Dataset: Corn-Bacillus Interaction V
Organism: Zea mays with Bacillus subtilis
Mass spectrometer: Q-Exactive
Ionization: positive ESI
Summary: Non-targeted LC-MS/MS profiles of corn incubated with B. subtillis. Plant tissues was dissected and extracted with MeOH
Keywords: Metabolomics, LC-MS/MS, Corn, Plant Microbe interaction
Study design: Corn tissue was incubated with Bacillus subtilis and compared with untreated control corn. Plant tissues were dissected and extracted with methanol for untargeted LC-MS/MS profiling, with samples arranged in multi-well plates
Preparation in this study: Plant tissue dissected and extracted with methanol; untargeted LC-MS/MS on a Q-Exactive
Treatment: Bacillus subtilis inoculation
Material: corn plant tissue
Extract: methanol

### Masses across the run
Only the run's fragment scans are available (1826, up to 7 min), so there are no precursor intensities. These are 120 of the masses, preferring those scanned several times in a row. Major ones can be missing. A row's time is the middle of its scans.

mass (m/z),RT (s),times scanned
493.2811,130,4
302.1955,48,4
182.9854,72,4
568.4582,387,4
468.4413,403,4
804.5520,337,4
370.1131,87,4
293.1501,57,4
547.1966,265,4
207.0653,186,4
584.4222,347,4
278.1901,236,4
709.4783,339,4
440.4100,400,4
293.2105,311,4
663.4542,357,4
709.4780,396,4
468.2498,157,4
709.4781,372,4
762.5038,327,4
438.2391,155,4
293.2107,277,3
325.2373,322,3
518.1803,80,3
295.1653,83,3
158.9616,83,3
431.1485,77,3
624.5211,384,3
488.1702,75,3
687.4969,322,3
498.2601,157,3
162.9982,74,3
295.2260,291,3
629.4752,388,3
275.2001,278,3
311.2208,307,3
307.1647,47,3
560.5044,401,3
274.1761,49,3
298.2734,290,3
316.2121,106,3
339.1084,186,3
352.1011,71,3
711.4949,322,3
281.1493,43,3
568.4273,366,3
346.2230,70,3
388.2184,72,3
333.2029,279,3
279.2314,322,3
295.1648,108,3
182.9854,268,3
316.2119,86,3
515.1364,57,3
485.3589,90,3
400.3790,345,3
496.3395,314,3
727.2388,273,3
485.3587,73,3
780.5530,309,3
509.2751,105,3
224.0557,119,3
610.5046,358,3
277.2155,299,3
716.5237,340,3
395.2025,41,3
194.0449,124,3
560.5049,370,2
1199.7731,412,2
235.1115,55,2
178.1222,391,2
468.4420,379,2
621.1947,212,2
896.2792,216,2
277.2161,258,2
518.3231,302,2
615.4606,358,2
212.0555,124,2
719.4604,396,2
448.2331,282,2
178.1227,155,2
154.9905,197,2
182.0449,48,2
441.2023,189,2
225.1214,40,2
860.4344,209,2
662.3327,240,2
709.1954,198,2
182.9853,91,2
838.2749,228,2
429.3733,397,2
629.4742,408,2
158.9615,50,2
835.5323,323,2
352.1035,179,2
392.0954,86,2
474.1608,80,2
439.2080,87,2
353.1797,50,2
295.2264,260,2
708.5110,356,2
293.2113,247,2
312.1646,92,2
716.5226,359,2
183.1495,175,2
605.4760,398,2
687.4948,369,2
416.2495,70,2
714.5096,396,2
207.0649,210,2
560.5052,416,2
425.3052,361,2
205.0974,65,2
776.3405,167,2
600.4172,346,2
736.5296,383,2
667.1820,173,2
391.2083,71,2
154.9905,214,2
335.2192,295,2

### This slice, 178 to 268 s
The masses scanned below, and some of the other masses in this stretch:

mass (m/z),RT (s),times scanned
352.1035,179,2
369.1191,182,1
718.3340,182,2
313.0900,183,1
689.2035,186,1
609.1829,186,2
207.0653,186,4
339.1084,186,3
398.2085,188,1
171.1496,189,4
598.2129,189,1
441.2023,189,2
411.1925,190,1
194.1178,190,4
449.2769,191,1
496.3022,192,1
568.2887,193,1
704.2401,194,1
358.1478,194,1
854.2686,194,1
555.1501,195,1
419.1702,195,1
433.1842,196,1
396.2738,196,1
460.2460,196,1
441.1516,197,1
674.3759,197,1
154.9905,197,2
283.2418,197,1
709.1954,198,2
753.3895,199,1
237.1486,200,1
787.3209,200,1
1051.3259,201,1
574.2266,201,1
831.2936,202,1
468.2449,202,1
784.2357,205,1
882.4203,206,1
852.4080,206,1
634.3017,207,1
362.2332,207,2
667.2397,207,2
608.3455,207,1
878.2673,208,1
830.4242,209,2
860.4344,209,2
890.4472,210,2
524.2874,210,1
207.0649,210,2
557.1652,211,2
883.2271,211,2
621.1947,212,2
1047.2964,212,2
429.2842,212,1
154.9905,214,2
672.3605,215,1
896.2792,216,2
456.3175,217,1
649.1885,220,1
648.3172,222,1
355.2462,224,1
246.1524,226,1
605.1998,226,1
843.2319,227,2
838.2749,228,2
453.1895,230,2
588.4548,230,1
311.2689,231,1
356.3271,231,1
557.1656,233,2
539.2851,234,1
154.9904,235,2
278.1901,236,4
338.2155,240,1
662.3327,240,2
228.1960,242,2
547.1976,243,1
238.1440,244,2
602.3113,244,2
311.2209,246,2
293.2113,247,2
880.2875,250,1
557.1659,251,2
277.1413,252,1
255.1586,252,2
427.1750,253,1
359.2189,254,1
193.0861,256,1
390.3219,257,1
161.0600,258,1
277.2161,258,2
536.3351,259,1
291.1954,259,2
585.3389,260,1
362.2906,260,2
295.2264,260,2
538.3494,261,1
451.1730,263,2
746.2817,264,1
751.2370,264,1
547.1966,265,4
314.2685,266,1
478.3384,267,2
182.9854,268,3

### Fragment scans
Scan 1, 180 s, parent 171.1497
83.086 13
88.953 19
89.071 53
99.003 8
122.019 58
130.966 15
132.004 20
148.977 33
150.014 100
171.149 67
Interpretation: Best ion formula, uncertain: C9H19N2O+. The call may need more than this one scan. Some main peaks are unassigned, so the spectrum may be mixed.

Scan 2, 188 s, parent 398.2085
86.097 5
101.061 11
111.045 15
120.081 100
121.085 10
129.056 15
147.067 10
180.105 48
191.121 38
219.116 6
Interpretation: Likely formula C22H27N3O4 ([M+H]+, ion C22H28N3O4+).

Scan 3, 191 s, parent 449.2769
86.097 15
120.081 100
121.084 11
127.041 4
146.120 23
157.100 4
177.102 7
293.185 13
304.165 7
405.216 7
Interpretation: Best ion formula, uncertain: C23H37N4O5+. Estimated probability 0.58.
Peak formulas, by exact mass:
  m/z 405.216 C20H29N4O5+ (C3H8 lost)
  m/z 304.165 C16H22N3O3+
  m/z 293.185 C16H25N2O3+
  m/z 177.102 C10H13N2O+
  m/z 120.081 C8H10N+
  m/z 86.097 C5H12N+

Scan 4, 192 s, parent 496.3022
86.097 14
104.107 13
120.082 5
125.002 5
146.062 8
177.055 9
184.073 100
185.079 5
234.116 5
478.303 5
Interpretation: A weak lead: PC 15:0, C23H46NO8P, [M+H]+. Estimated probability 0.93.
Peak formulas, by exact mass:
  m/z 184.073 C5H15NO4P+
  m/z 177.055 C10H9O3+
  m/z 104.107 C5H14NO+
  m/z 86.097 C5H12N+

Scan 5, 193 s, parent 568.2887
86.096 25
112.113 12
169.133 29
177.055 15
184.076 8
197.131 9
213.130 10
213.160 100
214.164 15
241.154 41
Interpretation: Best ion formula, uncertain: C27H42N3O10+. Estimated probability 0.59.
Peak formulas, by exact mass:
  m/z 241.154 C12H21N2O3+
  m/z 213.160 C11H21N2O2+
  m/z 184.076 C12H10NO+
  m/z 177.055 C10H9O3+
  m/z 169.133 C9H17N2O+
  m/z 86.096 C5H12N+

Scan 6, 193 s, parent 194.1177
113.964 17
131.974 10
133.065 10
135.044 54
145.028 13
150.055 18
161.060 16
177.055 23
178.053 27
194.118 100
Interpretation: Best ion formula, uncertain: C11H16NO2+.

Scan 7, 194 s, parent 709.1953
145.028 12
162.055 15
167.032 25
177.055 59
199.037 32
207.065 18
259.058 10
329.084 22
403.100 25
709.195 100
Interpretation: Tentatively COc1cc(C=CC(=O)OC2C(O)C(CO)OC2(COC(C)=O)OC2OC(COC(C)=O)C(O)C(OC(C)=O)C2OC(C)=O)ccc1O or a related isomer (C30H38O18, [M+Na]+). Estimated probability 0.51. Likely class: Carboxylic acids and derivatives.
Peak formulas, by exact mass:
  m/z 709.195 C30H38NaO18+ precursor
  m/z 403.100 C18H20NaO9+
  m/z 329.084 C12H18NaO9+
  m/z 259.058 C12H12NaO5+
  m/z 207.065 C11H11O4+
  m/z 199.037 C10H8NaO3+
  m/z 177.055 C10H9O3+
  m/z 167.032 C6H8NaO4+
  m/z 145.028 C9H5O2+

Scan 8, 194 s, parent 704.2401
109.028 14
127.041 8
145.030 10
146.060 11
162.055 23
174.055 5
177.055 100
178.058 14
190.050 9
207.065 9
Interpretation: Comes out with scan 7, and the two masses fit one molecule, C30H38O18, as [M+Na]+ there and [M+NH4]+ here. The ion is then C30H42NO18+.
Peak formulas, by exact mass:
  m/z 207.065 C11H11O4+
  m/z 190.050 C10H8NO3+
  m/z 177.055 C10H9O3+
  m/z 174.055 C10H8NO2+
  m/z 162.055 C9H8NO2+
  m/z 109.028 C6H5O2+

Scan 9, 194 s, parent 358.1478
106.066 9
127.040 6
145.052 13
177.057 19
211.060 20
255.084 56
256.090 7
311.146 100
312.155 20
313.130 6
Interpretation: Small ions: 106.066 C7H8N+. Ranked ion formulas (unconfirmed): C14H25NNaO8+, score 0.12. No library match.

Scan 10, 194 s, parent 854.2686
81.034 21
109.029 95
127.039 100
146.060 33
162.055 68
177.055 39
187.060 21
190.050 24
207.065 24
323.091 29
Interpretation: Small ions: 81.034 C5H5O+. No formula scored well. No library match.

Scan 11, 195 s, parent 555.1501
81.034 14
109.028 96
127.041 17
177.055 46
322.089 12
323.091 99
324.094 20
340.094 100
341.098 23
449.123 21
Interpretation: Best ion formula, uncertain: C28H27O12+. Estimated probability 0.63.
Peak formulas, by exact mass:
  m/z 449.123 C25H21O8+
  m/z 340.094 C19H16O6+•
  m/z 323.091 C19H15O5+
  m/z 322.089 C12H18O10+•
  m/z 177.055 C10H9O3+
  m/z 109.028 C6H5O2+
  m/z 81.034 C5H5O+

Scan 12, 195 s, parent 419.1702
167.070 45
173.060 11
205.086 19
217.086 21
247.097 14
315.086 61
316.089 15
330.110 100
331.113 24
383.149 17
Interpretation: [M+H]+ of C22H26O8; probably syringaresinol, COc1cc(C2OCC3C(c4cc(OC)c(O)c(OC)c4)OCC23)cc(OC)c1O or a near isomer. Estimated probability 0.80.
Peak formulas, by exact mass:
  m/z 383.149 C22H23O6+ (2 H2O lost)
  m/z 330.110 C18H18O6+•
  m/z 315.086 C17H15O6+
  m/z 247.097 C14H15O4+
  m/z 217.086 C13H13O3+
  m/z 205.086 C12H13O3+
  m/z 173.060 C11H9O2+
  m/z 167.070 C9H11O3+
Possible structures for C22H26O8 [M+H]+ (probability):
  0.42 syringaresinol, COc1cc(C2OCC3C(c4cc(OC)c(O)c(OC)c4)OCC23)cc(OC)c1O
  0.58 other

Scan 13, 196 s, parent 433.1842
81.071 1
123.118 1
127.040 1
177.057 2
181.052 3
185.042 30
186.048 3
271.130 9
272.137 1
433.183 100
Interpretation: Best ion formula, uncertain: C21H30NaO8+. Estimated probability 0.51.
Peak formulas, by exact mass:
  m/z 433.183 C21H30NaO8+ precursor
  m/z 271.130 C15H20NaO3+
  m/z 185.042 C6H10NaO5+
  m/z 81.071 C6H9+

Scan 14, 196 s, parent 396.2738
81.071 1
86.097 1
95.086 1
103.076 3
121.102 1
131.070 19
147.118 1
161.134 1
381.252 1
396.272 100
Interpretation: Best ion formula, uncertain: C22H38NO5+. This scan alone may not settle the call. Estimated probability 0.85.
Peak formulas, by exact mass:
  m/z 396.272 C22H38NO5+ precursor
  m/z 131.070 C6H11O3+
  m/z 95.086 C7H11+
  m/z 86.097 C5H12N+
  m/z 81.071 C6H9+

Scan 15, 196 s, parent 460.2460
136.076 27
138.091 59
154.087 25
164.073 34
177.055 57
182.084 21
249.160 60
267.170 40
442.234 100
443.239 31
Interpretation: Neutral losses: H2O to 442.234. Small ions: 154.087 C8H12NO2+. No formula scored well. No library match.

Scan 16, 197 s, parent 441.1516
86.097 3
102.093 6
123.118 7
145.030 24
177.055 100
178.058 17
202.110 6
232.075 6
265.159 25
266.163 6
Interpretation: Elutes with scan 12, and the two masses fit one molecule, C22H26O8, as [M+H]+ there and [M+Na]+ here. The ion is then C22H26NaO8+.
Peak formulas, by exact mass:
  m/z 265.159 C19H21O+
  m/z 177.055 C10H9O3+

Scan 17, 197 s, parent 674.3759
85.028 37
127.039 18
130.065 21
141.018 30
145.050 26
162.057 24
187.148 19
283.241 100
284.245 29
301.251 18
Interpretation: Best ion formula, uncertain: C33H56NO13+. Estimated probability 0.79.
Peak formulas, by exact mass:
  m/z 301.251 C21H33O+
  m/z 283.241 C21H31+
  m/z 187.148 C14H19+
  m/z 145.050 C6H9O4+
  m/z 141.018 C6H5O4+
  m/z 127.039 C6H7O3+
  m/z 85.028 C4H5O2+

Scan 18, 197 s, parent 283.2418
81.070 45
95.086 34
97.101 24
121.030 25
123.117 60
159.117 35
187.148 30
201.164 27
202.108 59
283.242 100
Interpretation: Small ions: 159.117 C12H15+, 123.117 C9H15+, 97.101 C7H13+, 95.086 C7H11+, 81.070 C6H9+. No formula scored well. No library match.

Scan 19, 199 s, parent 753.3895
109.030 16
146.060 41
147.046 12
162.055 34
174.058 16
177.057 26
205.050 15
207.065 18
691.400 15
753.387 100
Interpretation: No formula scored well. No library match.

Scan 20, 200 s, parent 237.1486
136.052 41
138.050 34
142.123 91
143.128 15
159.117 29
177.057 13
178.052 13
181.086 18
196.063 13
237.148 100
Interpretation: Likely formula C14H20O3 ([M+H]+, ion C14H21O3+).

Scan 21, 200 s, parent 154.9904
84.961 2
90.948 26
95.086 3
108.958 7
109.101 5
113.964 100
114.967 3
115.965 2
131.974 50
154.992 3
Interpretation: Likely iron adduct ion: FeC4H7N2O+. Estimated probability 0.92.

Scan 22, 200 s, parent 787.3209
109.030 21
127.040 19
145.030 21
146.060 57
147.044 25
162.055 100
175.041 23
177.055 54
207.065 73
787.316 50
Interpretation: No formula scored well. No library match.

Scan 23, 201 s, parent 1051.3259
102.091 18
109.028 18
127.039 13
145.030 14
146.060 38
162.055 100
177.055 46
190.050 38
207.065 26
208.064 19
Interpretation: Small ions: 102.091 C5H12NO+. No formula scored well. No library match.

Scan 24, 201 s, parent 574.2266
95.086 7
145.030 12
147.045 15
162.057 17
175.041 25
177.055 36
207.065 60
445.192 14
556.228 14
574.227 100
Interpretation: Likely formula C28H33N5O7 ([M+Na]+, ion C28H33N5NaO7+). This scan alone may not settle the call. Estimated probability 0.77.
Peak formulas, by exact mass:
  m/z 574.227 C28H33N5NaO7+ precursor
  m/z 445.192 C19H28N5NaO6+•
  m/z 177.055 C10H9O3+
  m/z 95.086 C7H11+
Possible structures for C28H33N5O7 [M+Na]+ (probability):
  0.11 COC(=O)CNC(=O)C(Cc1ccccc1)NC(=O)C(Cc1c[nH]c2ccccc12)NC(=O)C(CO)NC(C)=O (in silico)
  0.89 other

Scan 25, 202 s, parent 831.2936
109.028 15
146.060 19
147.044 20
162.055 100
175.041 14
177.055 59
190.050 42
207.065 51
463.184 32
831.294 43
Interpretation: Best ion formula, uncertain: C41H48N2NaO15+. Another ion of the same compound would help confirm this. Estimated probability 0.80.
Peak formulas, by exact mass:
  m/z 831.294 C41H48N2NaO15+ precursor
  m/z 207.065 C11H11O4+
  m/z 190.050 C10H8NO3+
  m/z 177.055 C10H9O3+
  m/z 162.055 C9H8NO2+
  m/z 147.044 C9H7O2+
  m/z 146.060 C9H8NO+
  m/z 109.028 C6H5O2+

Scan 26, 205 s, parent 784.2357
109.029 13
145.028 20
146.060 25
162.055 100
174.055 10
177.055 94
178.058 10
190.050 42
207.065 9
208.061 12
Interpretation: Small ions: 109.029 C6H5O2+. No formula scored well. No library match.

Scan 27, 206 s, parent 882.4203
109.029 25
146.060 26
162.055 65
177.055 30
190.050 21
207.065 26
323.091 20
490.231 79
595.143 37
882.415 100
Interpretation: Small ions: 109.029 C6H5O2+. No formula scored well. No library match.

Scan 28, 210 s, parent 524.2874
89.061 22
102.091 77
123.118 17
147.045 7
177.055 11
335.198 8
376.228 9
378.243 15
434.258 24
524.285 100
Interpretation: Best ion formula, uncertain: C26H39N5NaO5+. Another ion of the same compound would help confirm this. Estimated probability 0.54.
Peak formulas, by exact mass:
  m/z 524.285 C26H39N5NaO5+ precursor
  m/z 177.055 C10H9O3+
  m/z 147.045 C9H7O2+
  m/z 102.091 C5H12NO+

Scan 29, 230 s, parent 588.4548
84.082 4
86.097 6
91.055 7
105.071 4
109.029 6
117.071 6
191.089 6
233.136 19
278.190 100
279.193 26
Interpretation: Small ions: 109.029 C6H5O2+, 91.055 C7H7+, 86.097 C5H12N+. No formula scored well. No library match.

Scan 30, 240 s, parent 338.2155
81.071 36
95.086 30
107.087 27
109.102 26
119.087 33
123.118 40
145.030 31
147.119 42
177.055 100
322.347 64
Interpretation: Small ions: 95.086 C7H11+, 81.071 C6H9+. No formula scored well. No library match.

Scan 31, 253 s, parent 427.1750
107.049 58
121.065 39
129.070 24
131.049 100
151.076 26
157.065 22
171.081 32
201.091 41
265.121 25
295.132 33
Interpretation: Best ion formula, uncertain: C24H27O7+. Estimated probability 0.77.
Peak formulas, by exact mass:
  m/z 295.132 C19H19O3+
  m/z 265.121 C18H17O2+
  m/z 201.091 C13H13O2+
  m/z 171.081 C12H11O+
  m/z 157.065 C11H9O+
  m/z 151.076 C9H11O2+
  m/z 131.049 C9H7O+
  m/z 129.070 C10H9+
  m/z 121.065 C8H9O+
  m/z 107.049 C7H7O+

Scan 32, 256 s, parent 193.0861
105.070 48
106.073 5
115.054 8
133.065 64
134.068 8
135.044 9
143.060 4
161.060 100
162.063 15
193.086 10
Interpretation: [M+H-H2O]+ of Sinapyl alcohol (C11H14O4); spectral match. COc1cc(C=CCO)cc(OC)c1O.
Peak formulas, by exact mass:
  m/z 193.086 C11H13O3+ precursor
  m/z 161.060 C10H9O2+ (CH4O lost)
  m/z 135.044 C8H7O2+ (C3H6O lost)
  m/z 133.065 C9H9O+ (C2H4O2 lost)
  m/z 115.054 C9H7+ (C2H6O3 lost)
  m/z 105.070 C8H9+ (C3H4O3 lost)

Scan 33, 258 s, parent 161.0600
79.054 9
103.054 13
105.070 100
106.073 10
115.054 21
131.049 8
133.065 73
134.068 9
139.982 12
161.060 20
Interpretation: Composition C10H9O2+; not identified further. May be an in-source fragment. Estimated probability 1.00.
Peak formulas, by exact mass:
  m/z 161.060 C10H9O2+ precursor
  m/z 133.065 C9H9O+ (CO lost)
  m/z 131.049 C9H7O+ (CH2O lost)
  m/z 115.054 C9H7+ (CH2O2 lost)
  m/z 105.070 C8H9+ (C2O2 lost)
  m/z 103.054 C8H7+ (C2H2O2 lost)
  m/z 79.054 C6H7+ (C4H2O2 lost)

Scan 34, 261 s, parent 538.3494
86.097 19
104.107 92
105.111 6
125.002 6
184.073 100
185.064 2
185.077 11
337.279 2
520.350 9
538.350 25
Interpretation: Likely the lipid LPC 18:1;O (C26H52NO8P, [M+H]+). Estimated probability 0.90.
Peak formulas, by exact mass:
  m/z 538.350 C26H53NO8P+ precursor
  m/z 184.073 C5H15NO4P+
  m/z 104.107 C5H14NO+
  m/z 86.097 C5H12N+

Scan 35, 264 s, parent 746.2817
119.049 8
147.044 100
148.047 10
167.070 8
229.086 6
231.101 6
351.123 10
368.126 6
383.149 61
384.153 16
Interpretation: Likely formula C40H40O13 ([M+NH4]+, ion C40H44NO13+). Estimated probability 0.98.
Peak formulas, by exact mass:
  m/z 383.149 C22H23O6+
  m/z 351.123 C21H19O5+
  m/z 231.101 C14H15O3+
  m/z 229.086 C14H13O3+
  m/z 167.070 C9H11O3+
  m/z 147.044 C9H7O2+
  m/z 119.049 C8H7O+

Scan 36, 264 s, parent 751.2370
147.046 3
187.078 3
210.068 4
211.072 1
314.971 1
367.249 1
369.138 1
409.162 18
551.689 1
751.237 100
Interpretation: Elutes with scan 35, and together they fit one molecule, C40H40O13, as [M+NH4]+ there and [M+Na]+ here. So this ion is probably C40H40NaO13+.
Peak formulas, by exact mass:
  m/z 751.237 C40H40NaO13+ precursor
  m/z 210.068 C14H10O2+•

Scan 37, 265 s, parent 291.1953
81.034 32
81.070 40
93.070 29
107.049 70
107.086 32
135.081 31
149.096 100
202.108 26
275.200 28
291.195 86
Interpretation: Composition C18H27O3+; not identified further. Estimated probability 1.00.
Peak formulas, by exact mass:
  m/z 291.195 C18H27O3+ precursor
  m/z 149.096 C10H13O+
  m/z 135.081 C9H11O+
  m/z 107.086 C8H11+
  m/z 107.049 C7H7O+
  m/z 93.070 C7H9+
  m/z 81.070 C6H9+
  m/z 81.034 C5H5O+

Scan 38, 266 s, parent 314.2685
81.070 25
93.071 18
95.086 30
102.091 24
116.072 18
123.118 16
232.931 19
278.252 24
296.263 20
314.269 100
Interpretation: Composition C18H36NO3+; not identified further.

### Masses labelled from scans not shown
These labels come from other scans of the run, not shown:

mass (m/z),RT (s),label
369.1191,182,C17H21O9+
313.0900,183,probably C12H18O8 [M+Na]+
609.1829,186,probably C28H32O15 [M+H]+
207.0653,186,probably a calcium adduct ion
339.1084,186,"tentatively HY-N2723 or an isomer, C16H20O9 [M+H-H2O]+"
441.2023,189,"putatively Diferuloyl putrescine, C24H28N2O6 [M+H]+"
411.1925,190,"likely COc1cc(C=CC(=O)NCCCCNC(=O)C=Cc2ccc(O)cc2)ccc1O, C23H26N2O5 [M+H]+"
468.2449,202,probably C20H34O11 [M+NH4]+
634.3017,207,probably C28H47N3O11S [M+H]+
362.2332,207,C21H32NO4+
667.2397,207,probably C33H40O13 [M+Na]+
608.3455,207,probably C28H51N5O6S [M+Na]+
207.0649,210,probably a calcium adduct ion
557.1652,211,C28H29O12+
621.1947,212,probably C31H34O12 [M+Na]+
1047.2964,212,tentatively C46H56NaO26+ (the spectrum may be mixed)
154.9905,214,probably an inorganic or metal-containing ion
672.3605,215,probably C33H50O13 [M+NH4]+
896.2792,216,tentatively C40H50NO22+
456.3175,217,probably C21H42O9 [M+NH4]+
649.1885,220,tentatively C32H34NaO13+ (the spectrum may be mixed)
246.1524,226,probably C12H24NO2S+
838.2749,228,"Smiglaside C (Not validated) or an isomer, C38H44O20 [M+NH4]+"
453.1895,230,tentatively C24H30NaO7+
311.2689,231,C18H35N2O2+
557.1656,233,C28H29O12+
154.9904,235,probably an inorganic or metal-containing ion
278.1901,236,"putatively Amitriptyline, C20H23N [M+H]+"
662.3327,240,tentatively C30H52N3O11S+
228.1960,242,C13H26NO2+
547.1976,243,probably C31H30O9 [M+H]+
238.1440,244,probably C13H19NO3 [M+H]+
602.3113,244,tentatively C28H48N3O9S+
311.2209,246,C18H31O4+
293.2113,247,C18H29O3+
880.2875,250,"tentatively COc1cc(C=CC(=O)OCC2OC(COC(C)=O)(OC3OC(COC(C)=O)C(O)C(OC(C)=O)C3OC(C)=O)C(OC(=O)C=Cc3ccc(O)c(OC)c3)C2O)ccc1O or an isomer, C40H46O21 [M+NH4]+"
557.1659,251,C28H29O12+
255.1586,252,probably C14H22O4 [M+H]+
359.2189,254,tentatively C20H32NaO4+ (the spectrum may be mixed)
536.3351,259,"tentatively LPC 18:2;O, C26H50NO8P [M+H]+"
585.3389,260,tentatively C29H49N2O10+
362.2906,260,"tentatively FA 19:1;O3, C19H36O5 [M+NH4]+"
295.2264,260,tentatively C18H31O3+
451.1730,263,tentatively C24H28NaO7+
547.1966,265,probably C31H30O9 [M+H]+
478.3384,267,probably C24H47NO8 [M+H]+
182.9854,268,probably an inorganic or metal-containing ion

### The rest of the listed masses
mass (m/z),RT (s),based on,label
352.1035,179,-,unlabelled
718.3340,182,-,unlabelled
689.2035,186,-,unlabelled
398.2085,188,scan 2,probably C22H27N3O4 [M+H]+
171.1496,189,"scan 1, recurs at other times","tentatively C9H19N2O+ (the spectrum may be mixed) (perhaps background, or a peak's tail)"
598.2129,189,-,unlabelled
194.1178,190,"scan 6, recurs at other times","tentatively C11H16NO2+ (perhaps background, or a peak's tail)"
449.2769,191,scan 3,tentatively C23H37N4O5+
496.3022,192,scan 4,"tentatively PC 15:0, C23H46NO8P [M+H]+"
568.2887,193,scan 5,tentatively C27H42N3O10+
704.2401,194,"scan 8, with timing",probably [M+NH4]+ of the molecule that gives 709.1954 (C30H38O18)
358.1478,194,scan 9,unlabelled
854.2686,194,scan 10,unlabelled
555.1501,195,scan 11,tentatively C28H27O12+
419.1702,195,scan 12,"likely syringaresinol or an isomer, C22H26O8 [M+H]+"
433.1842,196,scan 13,tentatively C21H30NaO8+
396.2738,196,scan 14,tentatively C22H38NO5+
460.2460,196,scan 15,unlabelled
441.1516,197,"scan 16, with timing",probably [M+Na]+ of the molecule that gives 419.1702 (likely syringaresinol or an isomer)
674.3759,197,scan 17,tentatively C33H56NO13+
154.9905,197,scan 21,probably an iron adduct ion
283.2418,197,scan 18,unlabelled
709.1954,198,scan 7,"tentatively COc1cc(C=CC(=O)OC2C(O)C(CO)OC2(COC(C)=O)OC2OC(COC(C)=O)C(O)C(OC(C)=O)C2OC(C)=O)ccc1O or an isomer, C30H38O18 [M+Na]+"
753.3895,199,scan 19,unlabelled
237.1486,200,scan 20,probably C14H20O3 [M+H]+
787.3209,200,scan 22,unlabelled
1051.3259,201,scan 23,unlabelled
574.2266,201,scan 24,probably C28H33N5O7 [M+Na]+
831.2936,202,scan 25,tentatively C41H48N2NaO15+
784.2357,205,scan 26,unlabelled
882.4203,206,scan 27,unlabelled
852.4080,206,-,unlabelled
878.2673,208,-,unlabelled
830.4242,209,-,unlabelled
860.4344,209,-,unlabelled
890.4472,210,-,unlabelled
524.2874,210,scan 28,tentatively C26H39N5NaO5+
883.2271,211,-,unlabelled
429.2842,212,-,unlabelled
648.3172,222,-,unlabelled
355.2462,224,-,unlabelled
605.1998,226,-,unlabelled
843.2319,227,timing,probably [M+Na]+ of the molecule that gives 838.2749 (Smiglaside C (Not validated) or an isomer)
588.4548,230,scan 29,unlabelled
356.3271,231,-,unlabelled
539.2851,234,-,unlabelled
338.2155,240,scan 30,unlabelled
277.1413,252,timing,probably [M+Na]+ of the molecule that gives 255.1586 (C14H22O4)
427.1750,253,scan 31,tentatively C24H27O7+
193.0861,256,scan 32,"putatively Sinapyl alcohol, C11H14O4 [M+H-H2O]+"
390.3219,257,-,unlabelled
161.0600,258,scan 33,C10H9O2+
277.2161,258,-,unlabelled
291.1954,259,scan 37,C18H27O3+
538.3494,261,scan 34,"likely LPC 18:1;O, C26H52NO8P [M+H]+"
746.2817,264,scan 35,probably C40H40O13 [M+NH4]+
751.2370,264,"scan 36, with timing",probably [M+Na]+ of the molecule that gives 746.2817 (C40H40O13)
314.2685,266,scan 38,probably C18H36NO3+

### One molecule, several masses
- At 195 s, 2 masses probably come from one molecule, likely syringaresinol or an isomer (C22H26O8): 419.1702 [M+H]+ and 441.1516 [M+Na]+.
- At 198 s, 2 masses probably come from one molecule, tentatively COc1cc(C=CC(=O)OC2C(O)C(CO)OC2(COC(C)=O)OC2OC(COC(C)=O)C(O)C(OC(C)=O)C2OC(C)=O)ccc1O or an isomer (C30H38O18): 709.1954 [M+Na]+ and 704.2401 [M+NH4]+.
- At 228 s, 2 masses probably come from one molecule, Smiglaside C (Not validated) or an isomer (C38H44O20): 838.2749 [M+NH4]+ and 843.2319 [M+Na]+.
- At 252 s, 2 masses probably come from one molecule, C14H22O4: 255.1586 [M+H]+ and 277.1413 [M+Na]+.
- At 264 s, 2 masses probably come from one molecule, C40H40O13: 746.2817 [M+NH4]+ and 751.2370 [M+Na]+.